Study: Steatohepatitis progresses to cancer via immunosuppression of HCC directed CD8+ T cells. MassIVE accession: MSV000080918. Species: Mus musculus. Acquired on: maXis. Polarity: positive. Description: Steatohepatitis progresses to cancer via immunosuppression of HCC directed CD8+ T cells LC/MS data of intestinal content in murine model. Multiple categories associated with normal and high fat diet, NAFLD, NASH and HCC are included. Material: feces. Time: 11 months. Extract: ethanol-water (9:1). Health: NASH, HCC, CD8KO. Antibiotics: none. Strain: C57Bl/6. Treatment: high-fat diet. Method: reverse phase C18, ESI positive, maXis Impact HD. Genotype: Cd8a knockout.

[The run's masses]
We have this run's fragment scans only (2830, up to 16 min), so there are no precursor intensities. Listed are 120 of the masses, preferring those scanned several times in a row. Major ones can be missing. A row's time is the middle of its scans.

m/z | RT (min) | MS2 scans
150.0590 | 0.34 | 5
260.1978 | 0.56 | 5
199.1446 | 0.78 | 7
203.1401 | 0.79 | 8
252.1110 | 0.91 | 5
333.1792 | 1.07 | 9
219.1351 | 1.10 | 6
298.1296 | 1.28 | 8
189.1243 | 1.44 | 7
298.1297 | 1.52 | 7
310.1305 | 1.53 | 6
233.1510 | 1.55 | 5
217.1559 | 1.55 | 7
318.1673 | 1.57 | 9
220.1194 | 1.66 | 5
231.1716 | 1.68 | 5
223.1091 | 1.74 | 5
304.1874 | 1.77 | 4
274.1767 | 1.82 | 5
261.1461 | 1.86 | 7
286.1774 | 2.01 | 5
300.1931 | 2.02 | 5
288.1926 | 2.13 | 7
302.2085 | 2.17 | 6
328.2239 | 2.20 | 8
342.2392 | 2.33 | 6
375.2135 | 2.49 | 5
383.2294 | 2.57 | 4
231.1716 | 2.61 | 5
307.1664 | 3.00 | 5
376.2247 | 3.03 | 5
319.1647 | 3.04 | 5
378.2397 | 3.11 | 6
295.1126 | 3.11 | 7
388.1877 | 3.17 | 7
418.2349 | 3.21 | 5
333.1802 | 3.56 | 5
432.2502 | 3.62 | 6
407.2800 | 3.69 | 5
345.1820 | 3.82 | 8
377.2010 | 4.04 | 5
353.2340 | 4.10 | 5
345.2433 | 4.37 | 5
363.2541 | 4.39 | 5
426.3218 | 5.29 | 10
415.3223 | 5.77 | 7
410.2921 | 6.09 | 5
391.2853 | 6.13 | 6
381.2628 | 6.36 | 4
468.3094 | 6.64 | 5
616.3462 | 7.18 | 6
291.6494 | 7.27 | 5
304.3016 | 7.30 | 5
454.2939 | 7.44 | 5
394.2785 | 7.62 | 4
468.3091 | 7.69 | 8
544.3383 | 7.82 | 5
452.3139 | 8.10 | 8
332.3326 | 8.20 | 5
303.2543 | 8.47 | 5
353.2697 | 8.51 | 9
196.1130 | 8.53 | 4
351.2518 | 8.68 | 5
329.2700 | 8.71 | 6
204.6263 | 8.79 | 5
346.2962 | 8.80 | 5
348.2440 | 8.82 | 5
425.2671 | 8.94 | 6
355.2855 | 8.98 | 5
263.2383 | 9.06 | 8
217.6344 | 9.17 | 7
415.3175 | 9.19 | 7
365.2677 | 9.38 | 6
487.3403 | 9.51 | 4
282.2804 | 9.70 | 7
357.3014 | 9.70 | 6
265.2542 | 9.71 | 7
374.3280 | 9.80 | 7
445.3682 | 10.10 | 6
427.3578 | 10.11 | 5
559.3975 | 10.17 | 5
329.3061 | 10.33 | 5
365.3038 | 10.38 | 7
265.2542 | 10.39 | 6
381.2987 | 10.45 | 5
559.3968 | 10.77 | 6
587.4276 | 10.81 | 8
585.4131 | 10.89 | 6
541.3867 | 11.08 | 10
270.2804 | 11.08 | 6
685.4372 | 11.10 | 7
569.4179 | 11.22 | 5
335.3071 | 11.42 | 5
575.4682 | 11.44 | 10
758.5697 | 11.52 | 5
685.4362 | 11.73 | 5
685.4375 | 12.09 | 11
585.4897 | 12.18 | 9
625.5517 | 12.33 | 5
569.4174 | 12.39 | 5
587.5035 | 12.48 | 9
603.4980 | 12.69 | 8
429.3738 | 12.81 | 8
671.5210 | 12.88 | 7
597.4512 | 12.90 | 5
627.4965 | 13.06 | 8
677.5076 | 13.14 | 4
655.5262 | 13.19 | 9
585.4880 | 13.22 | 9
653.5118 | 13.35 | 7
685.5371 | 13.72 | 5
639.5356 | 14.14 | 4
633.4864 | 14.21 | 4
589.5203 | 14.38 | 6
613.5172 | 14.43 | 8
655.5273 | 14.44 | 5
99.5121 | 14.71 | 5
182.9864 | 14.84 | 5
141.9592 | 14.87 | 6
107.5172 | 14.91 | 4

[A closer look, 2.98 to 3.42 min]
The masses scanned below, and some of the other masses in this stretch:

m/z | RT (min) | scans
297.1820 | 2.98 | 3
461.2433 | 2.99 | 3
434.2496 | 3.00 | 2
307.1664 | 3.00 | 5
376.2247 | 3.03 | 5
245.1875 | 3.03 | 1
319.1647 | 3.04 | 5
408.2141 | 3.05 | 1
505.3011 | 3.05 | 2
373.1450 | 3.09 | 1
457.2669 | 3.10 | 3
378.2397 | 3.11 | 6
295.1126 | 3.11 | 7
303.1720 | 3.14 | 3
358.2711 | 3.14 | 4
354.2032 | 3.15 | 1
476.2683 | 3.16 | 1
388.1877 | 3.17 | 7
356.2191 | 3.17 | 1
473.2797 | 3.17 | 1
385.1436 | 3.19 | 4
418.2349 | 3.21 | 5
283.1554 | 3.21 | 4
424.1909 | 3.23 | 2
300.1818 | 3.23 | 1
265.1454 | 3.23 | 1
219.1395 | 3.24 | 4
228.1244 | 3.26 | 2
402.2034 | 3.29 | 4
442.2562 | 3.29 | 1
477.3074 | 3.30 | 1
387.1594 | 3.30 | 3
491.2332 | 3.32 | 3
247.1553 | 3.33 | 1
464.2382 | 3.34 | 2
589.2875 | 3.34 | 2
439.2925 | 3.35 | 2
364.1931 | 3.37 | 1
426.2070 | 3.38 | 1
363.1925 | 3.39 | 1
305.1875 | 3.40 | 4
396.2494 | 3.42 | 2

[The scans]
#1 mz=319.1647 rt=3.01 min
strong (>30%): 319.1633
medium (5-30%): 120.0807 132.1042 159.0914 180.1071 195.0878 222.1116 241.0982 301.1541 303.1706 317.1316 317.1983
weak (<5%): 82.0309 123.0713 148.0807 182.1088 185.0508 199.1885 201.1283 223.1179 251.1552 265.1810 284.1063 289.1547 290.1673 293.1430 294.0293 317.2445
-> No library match. Ranked ion formulas (unconfirmed): C17H23N2O4+ 0.71. If right, neutral C17H22N2O4, [M+H]+. Under C17H23N2O4+: peaks explained: 301.1541 C17H21N2O3+, 289.1547 C16H21N2O3+, 241.0982 C14H13N2O2+, 222.1116 C12H16NO3+, 201.1283 C14H17O+, 159.0914 C10H11N2+, 120.0807 C8H10N+. Precursor loses H2O to 301.1541, CH2O to 289.1547.

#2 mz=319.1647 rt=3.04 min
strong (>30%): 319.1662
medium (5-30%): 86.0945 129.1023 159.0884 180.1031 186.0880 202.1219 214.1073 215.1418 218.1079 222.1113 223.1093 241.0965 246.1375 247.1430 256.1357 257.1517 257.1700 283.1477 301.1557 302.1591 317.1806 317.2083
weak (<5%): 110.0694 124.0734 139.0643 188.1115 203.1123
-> Tentative composition C17H23N2O4+. A better scan would help confirm this.

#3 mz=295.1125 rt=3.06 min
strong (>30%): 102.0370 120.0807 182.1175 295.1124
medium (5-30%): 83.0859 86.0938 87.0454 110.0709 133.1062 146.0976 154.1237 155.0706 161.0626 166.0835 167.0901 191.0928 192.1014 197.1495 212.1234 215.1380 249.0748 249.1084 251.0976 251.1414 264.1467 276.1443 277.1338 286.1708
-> Tentative composition C14H19N2O3S+. A better scan would help confirm this.
Annotated peaks: 83.0859 C6H11+; 87.0454 C4H7O2+; 102.0370 C4H8NS+; 120.0807 C8H10N+; 146.0976 C10H12N+; 154.1237 C9H16NO+; 155.0706 C8H11O3+; 161.0626 C7H13O2S+; 167.0901 C10H15S+; 182.1175 C10H16NO2+; 192.1014 C11H14NO2+; 249.1084 C13H17N2OS+ (loss of CH2O2); 251.1414 C13H19N2O3+ (loss of CS); 295.1124 C14H19N2O3S+ (precursor)

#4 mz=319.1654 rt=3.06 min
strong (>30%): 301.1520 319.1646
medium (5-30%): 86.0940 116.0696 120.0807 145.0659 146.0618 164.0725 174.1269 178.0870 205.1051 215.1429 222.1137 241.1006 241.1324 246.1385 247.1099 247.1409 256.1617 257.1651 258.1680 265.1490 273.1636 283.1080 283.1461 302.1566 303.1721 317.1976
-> Tentative composition C17H23N2O4+.

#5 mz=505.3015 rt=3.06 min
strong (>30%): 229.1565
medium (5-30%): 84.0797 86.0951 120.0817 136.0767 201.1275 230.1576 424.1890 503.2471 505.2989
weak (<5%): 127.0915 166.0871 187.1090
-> Tentatively CCC(C)C(NC(=O)C1CCCN1C(=O)C(NC(=O)C(N)Cc1ccc(O)cc1)C(C)CC)C(=O)O or a related isomer (C26H40N4O6, [M+H]+).
Annotated peaks: 120.0817 C8H10N+; 136.0767 C8H10NO+; 166.0871 C9H12NO2+; 187.1090 C8H15N2O3+; 201.1275 C14H17O+; 229.1565 C11H21N2O3+; 505.2989 C26H41N4O6+ (precursor)
Possible structures for C26H40N4O6 [M+H]+ (probability): CCC(C)C(NC(=O)C1CCCN1C(=O)C(NC(=O)C(N)Cc1ccc(O)cc1)C(C)CC)C(=O)O: 0.12; something else: 0.88

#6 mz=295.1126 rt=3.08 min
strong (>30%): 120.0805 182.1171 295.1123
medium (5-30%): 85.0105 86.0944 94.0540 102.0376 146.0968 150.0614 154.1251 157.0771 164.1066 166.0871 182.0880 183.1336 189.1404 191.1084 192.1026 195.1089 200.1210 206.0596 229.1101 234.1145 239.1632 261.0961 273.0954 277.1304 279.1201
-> Tentative composition C14H19N2O3S+. A better scan would help confirm this.
Annotated peaks: 85.0105 C4H5S+; 94.0540 C5H6N2+•; 102.0376 C4H8NS+; 120.0805 C8H10N+; 146.0968 C10H12N+; 157.0771 C10H9N2+; 164.1066 C10H14NO+; 166.0871 C9H12NO2+; 182.0880 C9H14N2S+•; 182.1171 C10H16NO2+; 189.1404 C12H17N2+; 191.1084 C12H15O2+; 192.1026 C11H14NO2+; 195.1089 C11H17NS+•; 200.1210 C14H16O+•; 229.1101 C14H15NO2+•; 234.1145 C13H16NO3+ (loss of CH3NS); 295.1123 C14H19N2O3S+ (precursor)

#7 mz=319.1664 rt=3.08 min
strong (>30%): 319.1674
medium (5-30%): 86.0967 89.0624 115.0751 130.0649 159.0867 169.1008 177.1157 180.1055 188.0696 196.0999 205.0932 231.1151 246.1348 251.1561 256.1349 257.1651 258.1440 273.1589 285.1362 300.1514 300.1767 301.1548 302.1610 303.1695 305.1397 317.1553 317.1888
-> Tentative composition C17H23N2O4+.

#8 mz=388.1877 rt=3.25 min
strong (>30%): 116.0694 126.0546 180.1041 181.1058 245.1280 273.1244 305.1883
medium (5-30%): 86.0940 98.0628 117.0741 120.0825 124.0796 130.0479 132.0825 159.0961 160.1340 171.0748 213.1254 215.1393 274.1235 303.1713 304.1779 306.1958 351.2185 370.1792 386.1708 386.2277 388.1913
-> C20H26N3O5+; most likely C20H25N3O5 as [M+H]+. No structure assigned.

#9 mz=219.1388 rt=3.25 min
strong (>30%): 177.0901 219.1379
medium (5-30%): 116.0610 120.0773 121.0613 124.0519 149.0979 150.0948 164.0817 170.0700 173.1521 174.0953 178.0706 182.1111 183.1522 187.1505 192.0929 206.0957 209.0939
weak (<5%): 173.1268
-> Ion formula C14H19O2+; adduct and structure open. A better scan would help confirm this.

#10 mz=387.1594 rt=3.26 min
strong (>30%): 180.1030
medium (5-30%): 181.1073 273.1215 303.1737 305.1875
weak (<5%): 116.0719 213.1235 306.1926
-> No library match. Ranked ion formulas (unconfirmed): C17H27N2O6S+ 0.13.

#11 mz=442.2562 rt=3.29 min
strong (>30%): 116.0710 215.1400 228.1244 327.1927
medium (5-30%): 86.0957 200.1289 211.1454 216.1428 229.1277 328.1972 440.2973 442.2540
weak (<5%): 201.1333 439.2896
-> Tentatively COC(=O)CCC(=O)NC(CC(C)C)C(=O)NC(C(=O)N1CCCC1C(=O)O)C(C)C or a related isomer (C21H35N3O7, [M+H]+). Likely class: Carboxylic acids and derivatives.
Annotated peaks: 86.0957 C5H12N+; 116.0710 C5H10NO2+; 200.1289 C10H18NO3+; 211.1454 C11H19N2O2+; 215.1400 C10H19N2O3+; 228.1244 C11H18NO4+; 327.1927 C16H27N2O5+; 442.2540 C21H36N3O7+ (precursor)
Possible structures for C21H35N3O7 [M+H]+ (probability): COC(=O)CCC(=O)NC(CC(C)C)C(=O)NC(C(=O)N1CCCC1C(=O)O)C(C)C: 0.11; CC(C)CC(NC(=O)CCCC(=O)O)C(=O)NC(C(=O)N1CCCC1C(=O)O)C(C)C (in silico): 0.03; something else: 0.86

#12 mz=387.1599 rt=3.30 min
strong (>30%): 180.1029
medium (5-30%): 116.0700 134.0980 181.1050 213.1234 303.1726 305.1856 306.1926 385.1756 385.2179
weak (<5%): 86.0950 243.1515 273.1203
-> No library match. No formula scored well. Small ions: 134.0980 C9H12N+, 116.0700 C5H10NO2+.

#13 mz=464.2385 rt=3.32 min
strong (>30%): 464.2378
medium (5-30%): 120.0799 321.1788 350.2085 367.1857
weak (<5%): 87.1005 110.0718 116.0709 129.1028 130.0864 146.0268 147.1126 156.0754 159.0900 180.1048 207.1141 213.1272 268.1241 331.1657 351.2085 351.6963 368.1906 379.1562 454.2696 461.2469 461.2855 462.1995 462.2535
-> Comes out with scan 11, and together they fit one molecule, C21H35N3O7, as [M+H]+ there and [M+Na]+ here. Tentatively COC(=O)CCC(=O)NC(CC(C)C)C(=O)NC(C(=O)N1CCCC1C(=O)O)C(C)C or a related isomer (C21H35N3O7, [M+Na]+). Likely class: Carboxylic acids and derivatives. This ion alone may not settle the call.
Annotated peaks: 110.0718 C5H8N3+; 116.0709 C5H10NO2+; 120.0799 C6H11NNa+; 129.1028 C6H13N2O+; 130.0864 C6H12NO2+; 147.1126 C6H15N2O2+; 156.0754 C4H11N3NaO2+; 159.0900 C8H12N2Na+; 321.1788 C15H26N2NaO4+; 464.2378 C21H35N3NaO7+ (precursor)

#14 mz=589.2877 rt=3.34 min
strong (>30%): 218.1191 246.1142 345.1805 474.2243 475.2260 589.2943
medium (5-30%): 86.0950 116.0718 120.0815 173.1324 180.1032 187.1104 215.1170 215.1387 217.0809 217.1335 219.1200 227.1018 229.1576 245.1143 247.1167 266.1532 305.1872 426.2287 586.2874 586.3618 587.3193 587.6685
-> C29H41N4O9+; most likely C29H40N4O9 as [M+H]+. No structure assigned.
Annotated peaks: 116.0718 C5H10NO2+; 120.0815 C8H10N+; 173.1324 C13H17+; 180.1032 C10H14NO2+; 187.1104 C11H13N3+•; 215.1170 C13H15N2O+; 215.1387 C10H19N2O3+; 217.1335 C13H17N2O+; 218.1191 C13H16NO2+; 227.1018 C10H15N2O4+; 245.1143 C10H17N2O5+; 246.1142 C14H16NO3+; 305.1872 C17H25N2O3+; 426.2287 C25H32NO5+; 474.2243 C24H32N3O7+; 475.2260 C28H31N2O5+; 589.2943 C29H41N4O9+ (precursor)

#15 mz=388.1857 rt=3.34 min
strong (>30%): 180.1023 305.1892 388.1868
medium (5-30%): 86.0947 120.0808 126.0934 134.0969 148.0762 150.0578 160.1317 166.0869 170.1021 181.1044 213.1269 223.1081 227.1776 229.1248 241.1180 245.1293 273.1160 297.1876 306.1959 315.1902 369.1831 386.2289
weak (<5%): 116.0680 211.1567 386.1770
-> C20H26N3O5+; most likely C20H25N3O5 as [M+H]+. No structure assigned. A better scan would help confirm this.
Annotated peaks: 120.0808 C8H10N+; 134.0969 C9H12N+; 148.0762 C9H10NO+; 166.0869 C9H12NO2+; 180.1023 C10H14NO2+; 223.1081 C11H15N2O3+; 229.1248 C15H17O2+; 241.1180 C11H17N2O4+; 245.1293 C14H17N2O2+; 273.1160 C19H15NO+•; 388.1868 C20H26N3O5+ (precursor)

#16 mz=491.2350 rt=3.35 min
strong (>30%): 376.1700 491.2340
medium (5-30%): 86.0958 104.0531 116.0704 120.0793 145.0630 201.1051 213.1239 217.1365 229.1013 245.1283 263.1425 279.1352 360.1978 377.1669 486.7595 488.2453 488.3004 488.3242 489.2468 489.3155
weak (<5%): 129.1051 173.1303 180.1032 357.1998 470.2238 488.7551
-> C24H35N4O5S+; most likely C24H34N4O5S as [M+H]+. No structure assigned. Likely class: Polypeptides.
Annotated peaks: 86.0958 C5H12N+; 104.0531 C4H10NS+; 116.0704 C5H10NO2+; 145.0630 C8H7N3+•; 173.1303 C8H17N2O2+; 180.1032 C10H14NO2+; 201.1051 C9H17N2OS+; 213.1239 C10H17N2O3+; 217.1365 C10H21N2OS+; 245.1283 C14H17N2O2+; 279.1352 C14H19N2O4+; 357.1998 C21H29N2OS+; 376.1700 C19H26N3O3S+; 491.2340 C24H35N4O5S+ (precursor)
Possible structures for C24H34N4O5S [M+H]+ (probability): CSCCC(N)C(=O)N1CCCC1C(=O)NC(Cc1ccccc1)C(=O)N1CCCC1C(=O)O (in silico): 0.22; something else: 0.78

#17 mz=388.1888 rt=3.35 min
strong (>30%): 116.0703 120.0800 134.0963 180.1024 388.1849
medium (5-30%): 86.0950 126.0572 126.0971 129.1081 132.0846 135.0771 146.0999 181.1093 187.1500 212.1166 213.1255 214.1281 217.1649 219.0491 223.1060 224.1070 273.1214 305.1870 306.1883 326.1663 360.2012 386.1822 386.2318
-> C20H26N3O5+; most likely C20H25N3O5 as [M+H]+. No structure assigned. Likely class: Carboxylic acids and derivatives. A better scan would help confirm this.
Annotated peaks: 116.0703 C5H10NO2+; 120.0800 C8H10N+; 134.0963 C9H12N+; 135.0771 C4H11N2O3+; 180.1024 C10H14NO2+; 187.1500 C14H19+; 212.1166 C10H16N2O3+•; 213.1255 C10H17N2O3+; 224.1070 C15H14NO+; 305.1870 C17H25N2O3+ (loss of C3HNO2); 388.1849 C20H26N3O5+ (precursor)
Possible structures for C20H25N3O5 [M+H]+ (probability): O=CN1CCCC1C(=O)NC(Cc1ccccc1)C(=O)N1CCCC1C(=O)O (in silico): 0.18; something else: 0.82

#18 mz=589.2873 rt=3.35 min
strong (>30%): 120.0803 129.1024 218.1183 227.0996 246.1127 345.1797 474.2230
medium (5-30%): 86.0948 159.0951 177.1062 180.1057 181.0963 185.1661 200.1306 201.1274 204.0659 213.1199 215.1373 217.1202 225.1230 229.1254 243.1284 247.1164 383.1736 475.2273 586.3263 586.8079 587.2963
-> C29H41N4O9+; most likely C29H40N4O9 as [M+H]+. No structure assigned. A better scan would help confirm this.
Annotated peaks: 120.0803 C8H10N+; 129.1024 C6H13N2O+; 185.1661 C10H21N2O+; 200.1306 C13H16N2+•; 201.1274 C14H17O+; 204.0659 C11H10NO3+; 213.1199 C5H17N4O5+; 217.1202 C9H17N2O4+; 218.1183 C13H16NO2+; 225.1230 C11H17N2O3+; 227.0996 C5H15N4O6+; 246.1127 C14H16NO3+; 474.2230 C24H32N3O7+

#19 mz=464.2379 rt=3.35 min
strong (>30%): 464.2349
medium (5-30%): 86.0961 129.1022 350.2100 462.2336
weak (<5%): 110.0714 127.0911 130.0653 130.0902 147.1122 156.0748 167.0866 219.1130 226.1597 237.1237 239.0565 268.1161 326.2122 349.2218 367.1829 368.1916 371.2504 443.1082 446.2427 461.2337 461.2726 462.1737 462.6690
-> Elutes with scan 11, and the two masses fit one molecule, C21H35N3O7, as [M+H]+ there and [M+Na]+ here. The ion is then C21H35N3NaO7+.
Annotated peaks: 86.0961 C5H12N+; 110.0714 C5H8N3+; 129.1022 C6H13N2O+; 130.0653 C9H8N+; 147.1122 C6H15N2O2+; 156.0748 C4H11N3NaO2+; 167.0866 C13H11+; 219.1130 C12H15N2O2+; 226.1597 C16H20N+; 237.1237 C12H17N2O3+; 239.0565 C11H11O6+; 326.2122 C19H29NNaO2+; 349.2218 C17H33O7+; 350.2100 C18H28N3O4+; 367.1829 C16H28N2NaO6+ (loss of C5H7NO); 464.2349 C21H35N3NaO7+ (precursor)

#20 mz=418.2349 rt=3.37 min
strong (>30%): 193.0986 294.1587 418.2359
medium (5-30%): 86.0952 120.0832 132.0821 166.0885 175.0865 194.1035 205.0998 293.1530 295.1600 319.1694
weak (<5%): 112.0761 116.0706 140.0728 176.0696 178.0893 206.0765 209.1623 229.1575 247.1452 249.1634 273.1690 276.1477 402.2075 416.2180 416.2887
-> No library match. No formula scored well. Small ions: 132.0821 C9H10N+, 116.0706 C5H10NO2+.

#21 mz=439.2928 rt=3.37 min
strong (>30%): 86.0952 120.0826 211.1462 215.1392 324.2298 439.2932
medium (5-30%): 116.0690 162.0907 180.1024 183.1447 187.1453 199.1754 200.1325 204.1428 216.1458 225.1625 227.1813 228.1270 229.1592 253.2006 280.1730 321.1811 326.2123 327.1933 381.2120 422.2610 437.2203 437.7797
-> C22H39N4O5+; most likely C22H38N4O5 as [M+H]+. No structure assigned. Likely class: Polypeptides. A better scan would help confirm this.
Annotated peaks: 180.1024 C10H14NO2+; 187.1453 C9H19N2O2+; 200.1325 C13H16N2+•; 211.1462 C11H19N2O2+; 215.1392 C10H19N2O3+; 227.1813 C17H23+; 228.1270 C14H16N2O+•; 229.1592 C16H21O+; 321.1811 C17H25N2O4+; 324.2298 C17H30N3O3+; 326.2123 C21H28NO2+; 327.1933 C16H27N2O5+; 381.2120 C18H29N4O5+ (loss of C4H10); 439.2932 C22H39N4O5+ (precursor)
Possible structures for C22H38N4O5 [M+H]+ (probability): CCC(C)C(N)C(=O)N1CCCC1C(=O)NC(CC(C)C)C(=O)N1CCCC1C(=O)O (in silico): 0.04; CC(C)CC(N)C(=O)N1CCCC1C(=O)NC(CC(C)C)C(=O)N1CCCC1C(=O)O (in silico): 0.04; CCC(C)C(NC(=O)C1CCCN1C(=O)C(N)CC(C)C)C(=O)N1CCCC1C(=O)O (in silico): 0.03; something else: 0.89

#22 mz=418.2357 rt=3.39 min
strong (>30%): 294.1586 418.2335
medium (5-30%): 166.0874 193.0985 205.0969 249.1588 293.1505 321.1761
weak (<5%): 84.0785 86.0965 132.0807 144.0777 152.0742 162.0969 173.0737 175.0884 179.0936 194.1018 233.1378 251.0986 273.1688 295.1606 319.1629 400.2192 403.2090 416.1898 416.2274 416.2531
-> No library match. No formula scored well. Small ions: 132.0807 C9H10N+, 86.0965 C5H12N+.

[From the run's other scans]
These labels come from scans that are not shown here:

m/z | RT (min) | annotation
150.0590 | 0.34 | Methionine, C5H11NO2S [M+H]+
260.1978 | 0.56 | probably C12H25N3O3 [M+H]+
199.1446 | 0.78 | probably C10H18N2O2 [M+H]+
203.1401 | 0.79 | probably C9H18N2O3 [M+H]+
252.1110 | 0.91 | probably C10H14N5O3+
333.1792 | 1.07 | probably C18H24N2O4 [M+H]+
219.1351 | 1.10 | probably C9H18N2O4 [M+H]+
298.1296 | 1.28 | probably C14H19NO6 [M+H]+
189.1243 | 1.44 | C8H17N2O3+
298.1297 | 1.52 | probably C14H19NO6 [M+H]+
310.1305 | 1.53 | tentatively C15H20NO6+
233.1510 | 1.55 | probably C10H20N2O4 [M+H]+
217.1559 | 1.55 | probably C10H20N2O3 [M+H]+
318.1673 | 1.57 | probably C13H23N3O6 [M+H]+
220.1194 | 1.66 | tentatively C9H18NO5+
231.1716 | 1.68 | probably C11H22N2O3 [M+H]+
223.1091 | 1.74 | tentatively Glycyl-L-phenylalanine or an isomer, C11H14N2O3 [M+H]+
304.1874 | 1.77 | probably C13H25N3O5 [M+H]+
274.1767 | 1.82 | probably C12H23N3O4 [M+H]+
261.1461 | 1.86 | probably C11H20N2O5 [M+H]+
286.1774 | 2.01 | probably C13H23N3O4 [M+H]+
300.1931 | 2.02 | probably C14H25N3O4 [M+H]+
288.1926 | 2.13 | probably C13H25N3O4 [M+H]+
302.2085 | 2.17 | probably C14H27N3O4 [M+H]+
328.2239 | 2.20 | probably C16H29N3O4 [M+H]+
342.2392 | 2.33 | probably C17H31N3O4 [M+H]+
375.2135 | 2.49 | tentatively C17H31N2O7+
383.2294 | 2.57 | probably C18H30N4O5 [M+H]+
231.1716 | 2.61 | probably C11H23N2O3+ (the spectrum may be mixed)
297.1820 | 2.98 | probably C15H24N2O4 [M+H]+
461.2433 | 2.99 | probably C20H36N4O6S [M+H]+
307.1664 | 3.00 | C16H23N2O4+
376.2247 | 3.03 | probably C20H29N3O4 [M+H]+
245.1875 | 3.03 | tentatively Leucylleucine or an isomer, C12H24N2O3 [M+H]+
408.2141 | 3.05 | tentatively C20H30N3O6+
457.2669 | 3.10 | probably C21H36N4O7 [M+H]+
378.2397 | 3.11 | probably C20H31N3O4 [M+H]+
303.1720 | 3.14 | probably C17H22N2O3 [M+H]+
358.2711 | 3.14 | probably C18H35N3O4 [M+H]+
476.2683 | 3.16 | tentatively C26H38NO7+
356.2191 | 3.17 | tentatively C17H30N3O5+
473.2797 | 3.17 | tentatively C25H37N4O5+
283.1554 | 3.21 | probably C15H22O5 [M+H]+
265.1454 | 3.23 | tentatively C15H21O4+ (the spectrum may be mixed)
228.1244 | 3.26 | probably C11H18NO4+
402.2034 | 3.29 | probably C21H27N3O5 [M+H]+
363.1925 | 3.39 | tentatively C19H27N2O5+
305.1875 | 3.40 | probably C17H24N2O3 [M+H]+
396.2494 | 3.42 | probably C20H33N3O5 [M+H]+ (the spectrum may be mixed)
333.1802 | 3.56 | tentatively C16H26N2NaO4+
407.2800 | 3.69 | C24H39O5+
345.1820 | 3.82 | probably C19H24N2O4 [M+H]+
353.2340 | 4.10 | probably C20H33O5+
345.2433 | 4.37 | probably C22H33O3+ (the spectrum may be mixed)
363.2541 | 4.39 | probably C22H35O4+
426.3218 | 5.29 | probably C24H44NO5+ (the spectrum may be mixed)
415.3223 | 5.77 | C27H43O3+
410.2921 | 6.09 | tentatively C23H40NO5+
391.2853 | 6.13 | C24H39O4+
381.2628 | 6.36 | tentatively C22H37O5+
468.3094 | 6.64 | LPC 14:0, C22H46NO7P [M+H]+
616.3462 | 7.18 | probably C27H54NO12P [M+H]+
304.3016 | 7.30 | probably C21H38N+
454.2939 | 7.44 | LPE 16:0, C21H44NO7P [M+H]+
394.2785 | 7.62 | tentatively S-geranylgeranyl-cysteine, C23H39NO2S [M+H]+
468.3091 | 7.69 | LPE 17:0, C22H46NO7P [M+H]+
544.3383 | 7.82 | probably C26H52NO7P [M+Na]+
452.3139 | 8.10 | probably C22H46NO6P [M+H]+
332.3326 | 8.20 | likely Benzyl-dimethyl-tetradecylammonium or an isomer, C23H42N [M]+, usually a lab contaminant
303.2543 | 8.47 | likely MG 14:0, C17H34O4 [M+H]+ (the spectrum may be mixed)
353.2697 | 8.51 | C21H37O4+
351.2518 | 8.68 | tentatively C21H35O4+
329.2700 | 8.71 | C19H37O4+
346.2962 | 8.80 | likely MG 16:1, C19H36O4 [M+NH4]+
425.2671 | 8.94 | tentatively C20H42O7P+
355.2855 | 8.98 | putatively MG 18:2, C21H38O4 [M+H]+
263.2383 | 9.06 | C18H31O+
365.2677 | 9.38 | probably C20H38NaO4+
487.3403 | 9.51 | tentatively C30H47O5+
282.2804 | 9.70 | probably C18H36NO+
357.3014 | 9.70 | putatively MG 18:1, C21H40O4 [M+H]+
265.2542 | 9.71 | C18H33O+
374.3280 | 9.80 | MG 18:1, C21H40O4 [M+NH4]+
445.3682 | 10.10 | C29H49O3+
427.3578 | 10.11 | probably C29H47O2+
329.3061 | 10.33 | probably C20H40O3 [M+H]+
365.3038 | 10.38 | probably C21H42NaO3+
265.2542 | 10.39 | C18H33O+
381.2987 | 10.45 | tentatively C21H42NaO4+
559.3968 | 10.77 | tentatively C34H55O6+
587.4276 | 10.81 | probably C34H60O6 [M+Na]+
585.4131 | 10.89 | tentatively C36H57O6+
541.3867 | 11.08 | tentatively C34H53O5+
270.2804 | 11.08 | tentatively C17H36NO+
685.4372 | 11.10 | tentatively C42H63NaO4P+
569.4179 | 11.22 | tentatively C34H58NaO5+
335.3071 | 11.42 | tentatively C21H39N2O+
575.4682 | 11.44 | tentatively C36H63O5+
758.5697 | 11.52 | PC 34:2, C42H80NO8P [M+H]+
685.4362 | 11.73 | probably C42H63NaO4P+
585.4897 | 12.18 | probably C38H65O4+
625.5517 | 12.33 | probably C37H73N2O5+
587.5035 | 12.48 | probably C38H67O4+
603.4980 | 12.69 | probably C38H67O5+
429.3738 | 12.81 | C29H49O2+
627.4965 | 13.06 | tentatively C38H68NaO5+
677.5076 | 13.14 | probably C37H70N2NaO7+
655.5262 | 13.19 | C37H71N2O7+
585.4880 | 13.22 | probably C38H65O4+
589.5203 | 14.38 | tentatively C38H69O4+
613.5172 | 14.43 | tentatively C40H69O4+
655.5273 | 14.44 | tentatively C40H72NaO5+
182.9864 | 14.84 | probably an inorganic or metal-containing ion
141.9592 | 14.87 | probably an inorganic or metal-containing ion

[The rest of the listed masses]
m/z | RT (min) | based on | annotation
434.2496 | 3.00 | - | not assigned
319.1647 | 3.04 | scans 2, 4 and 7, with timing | tentatively C17H23N2O4+, though it may just be [M+Na]+ of the molecule that gives 297.1820 (C15H24N2O4)
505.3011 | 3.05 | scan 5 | tentatively CCC(C)C(NC(=O)C1CCCN1C(=O)C(NC(=O)C(N)Cc1ccc(O)cc1)C(C)CC)C(=O)O or an isomer, C26H40N4O6 [M+H]+
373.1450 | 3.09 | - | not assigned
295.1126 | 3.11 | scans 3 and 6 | tentatively C14H19N2O3S+
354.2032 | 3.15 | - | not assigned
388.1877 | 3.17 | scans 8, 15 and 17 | probably C20H25N3O5 [M+H]+
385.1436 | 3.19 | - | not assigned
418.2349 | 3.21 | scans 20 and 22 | not assigned
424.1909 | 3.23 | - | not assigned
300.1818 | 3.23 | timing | probably [M+NH4]+ of the molecule that gives 283.1554 (C15H22O5)
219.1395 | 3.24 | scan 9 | probably C14H19O2+
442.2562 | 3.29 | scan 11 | tentatively COC(=O)CCC(=O)NC(CC(C)C)C(=O)NC(C(=O)N1CCCC1C(=O)O)C(C)C or an isomer, C21H35N3O7 [M+H]+
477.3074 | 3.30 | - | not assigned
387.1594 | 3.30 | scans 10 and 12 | not assigned
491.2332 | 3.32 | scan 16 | probably C24H34N4O5S [M+H]+
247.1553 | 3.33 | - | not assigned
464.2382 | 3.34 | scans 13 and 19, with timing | probably [M+Na]+ of the molecule that gives 442.2562 (C21H35N3O7)
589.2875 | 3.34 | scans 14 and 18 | probably C29H40N4O9 [M+H]+
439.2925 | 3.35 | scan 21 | probably C22H38N4O5 [M+H]+
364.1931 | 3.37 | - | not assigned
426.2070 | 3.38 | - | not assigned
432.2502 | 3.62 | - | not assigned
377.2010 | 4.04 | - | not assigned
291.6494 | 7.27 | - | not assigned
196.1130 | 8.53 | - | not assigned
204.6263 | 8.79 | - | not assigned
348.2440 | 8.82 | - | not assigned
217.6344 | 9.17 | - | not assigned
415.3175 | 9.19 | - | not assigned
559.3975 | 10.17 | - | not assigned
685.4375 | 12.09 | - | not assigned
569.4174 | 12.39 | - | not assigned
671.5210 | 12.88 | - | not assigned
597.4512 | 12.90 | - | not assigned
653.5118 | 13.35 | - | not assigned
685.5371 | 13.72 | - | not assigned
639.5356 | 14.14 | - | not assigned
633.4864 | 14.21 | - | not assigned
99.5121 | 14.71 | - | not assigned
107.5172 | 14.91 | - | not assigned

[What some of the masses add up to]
- At 3.21 min, 2 masses probably come from one molecule, C15H22O5: 283.1554 [M+H]+ and 300.1818 [M+NH4]+.
- At 3.29 min, 2 masses probably come from one molecule, tentatively COC(=O)CCC(=O)NC(CC(C)C)C(=O)NC(C(=O)N1CCCC1C(=O)O)C(C)C or an isomer (C21H35N3O7): 442.2562 [M+H]+ and 464.2382 [M+Na]+.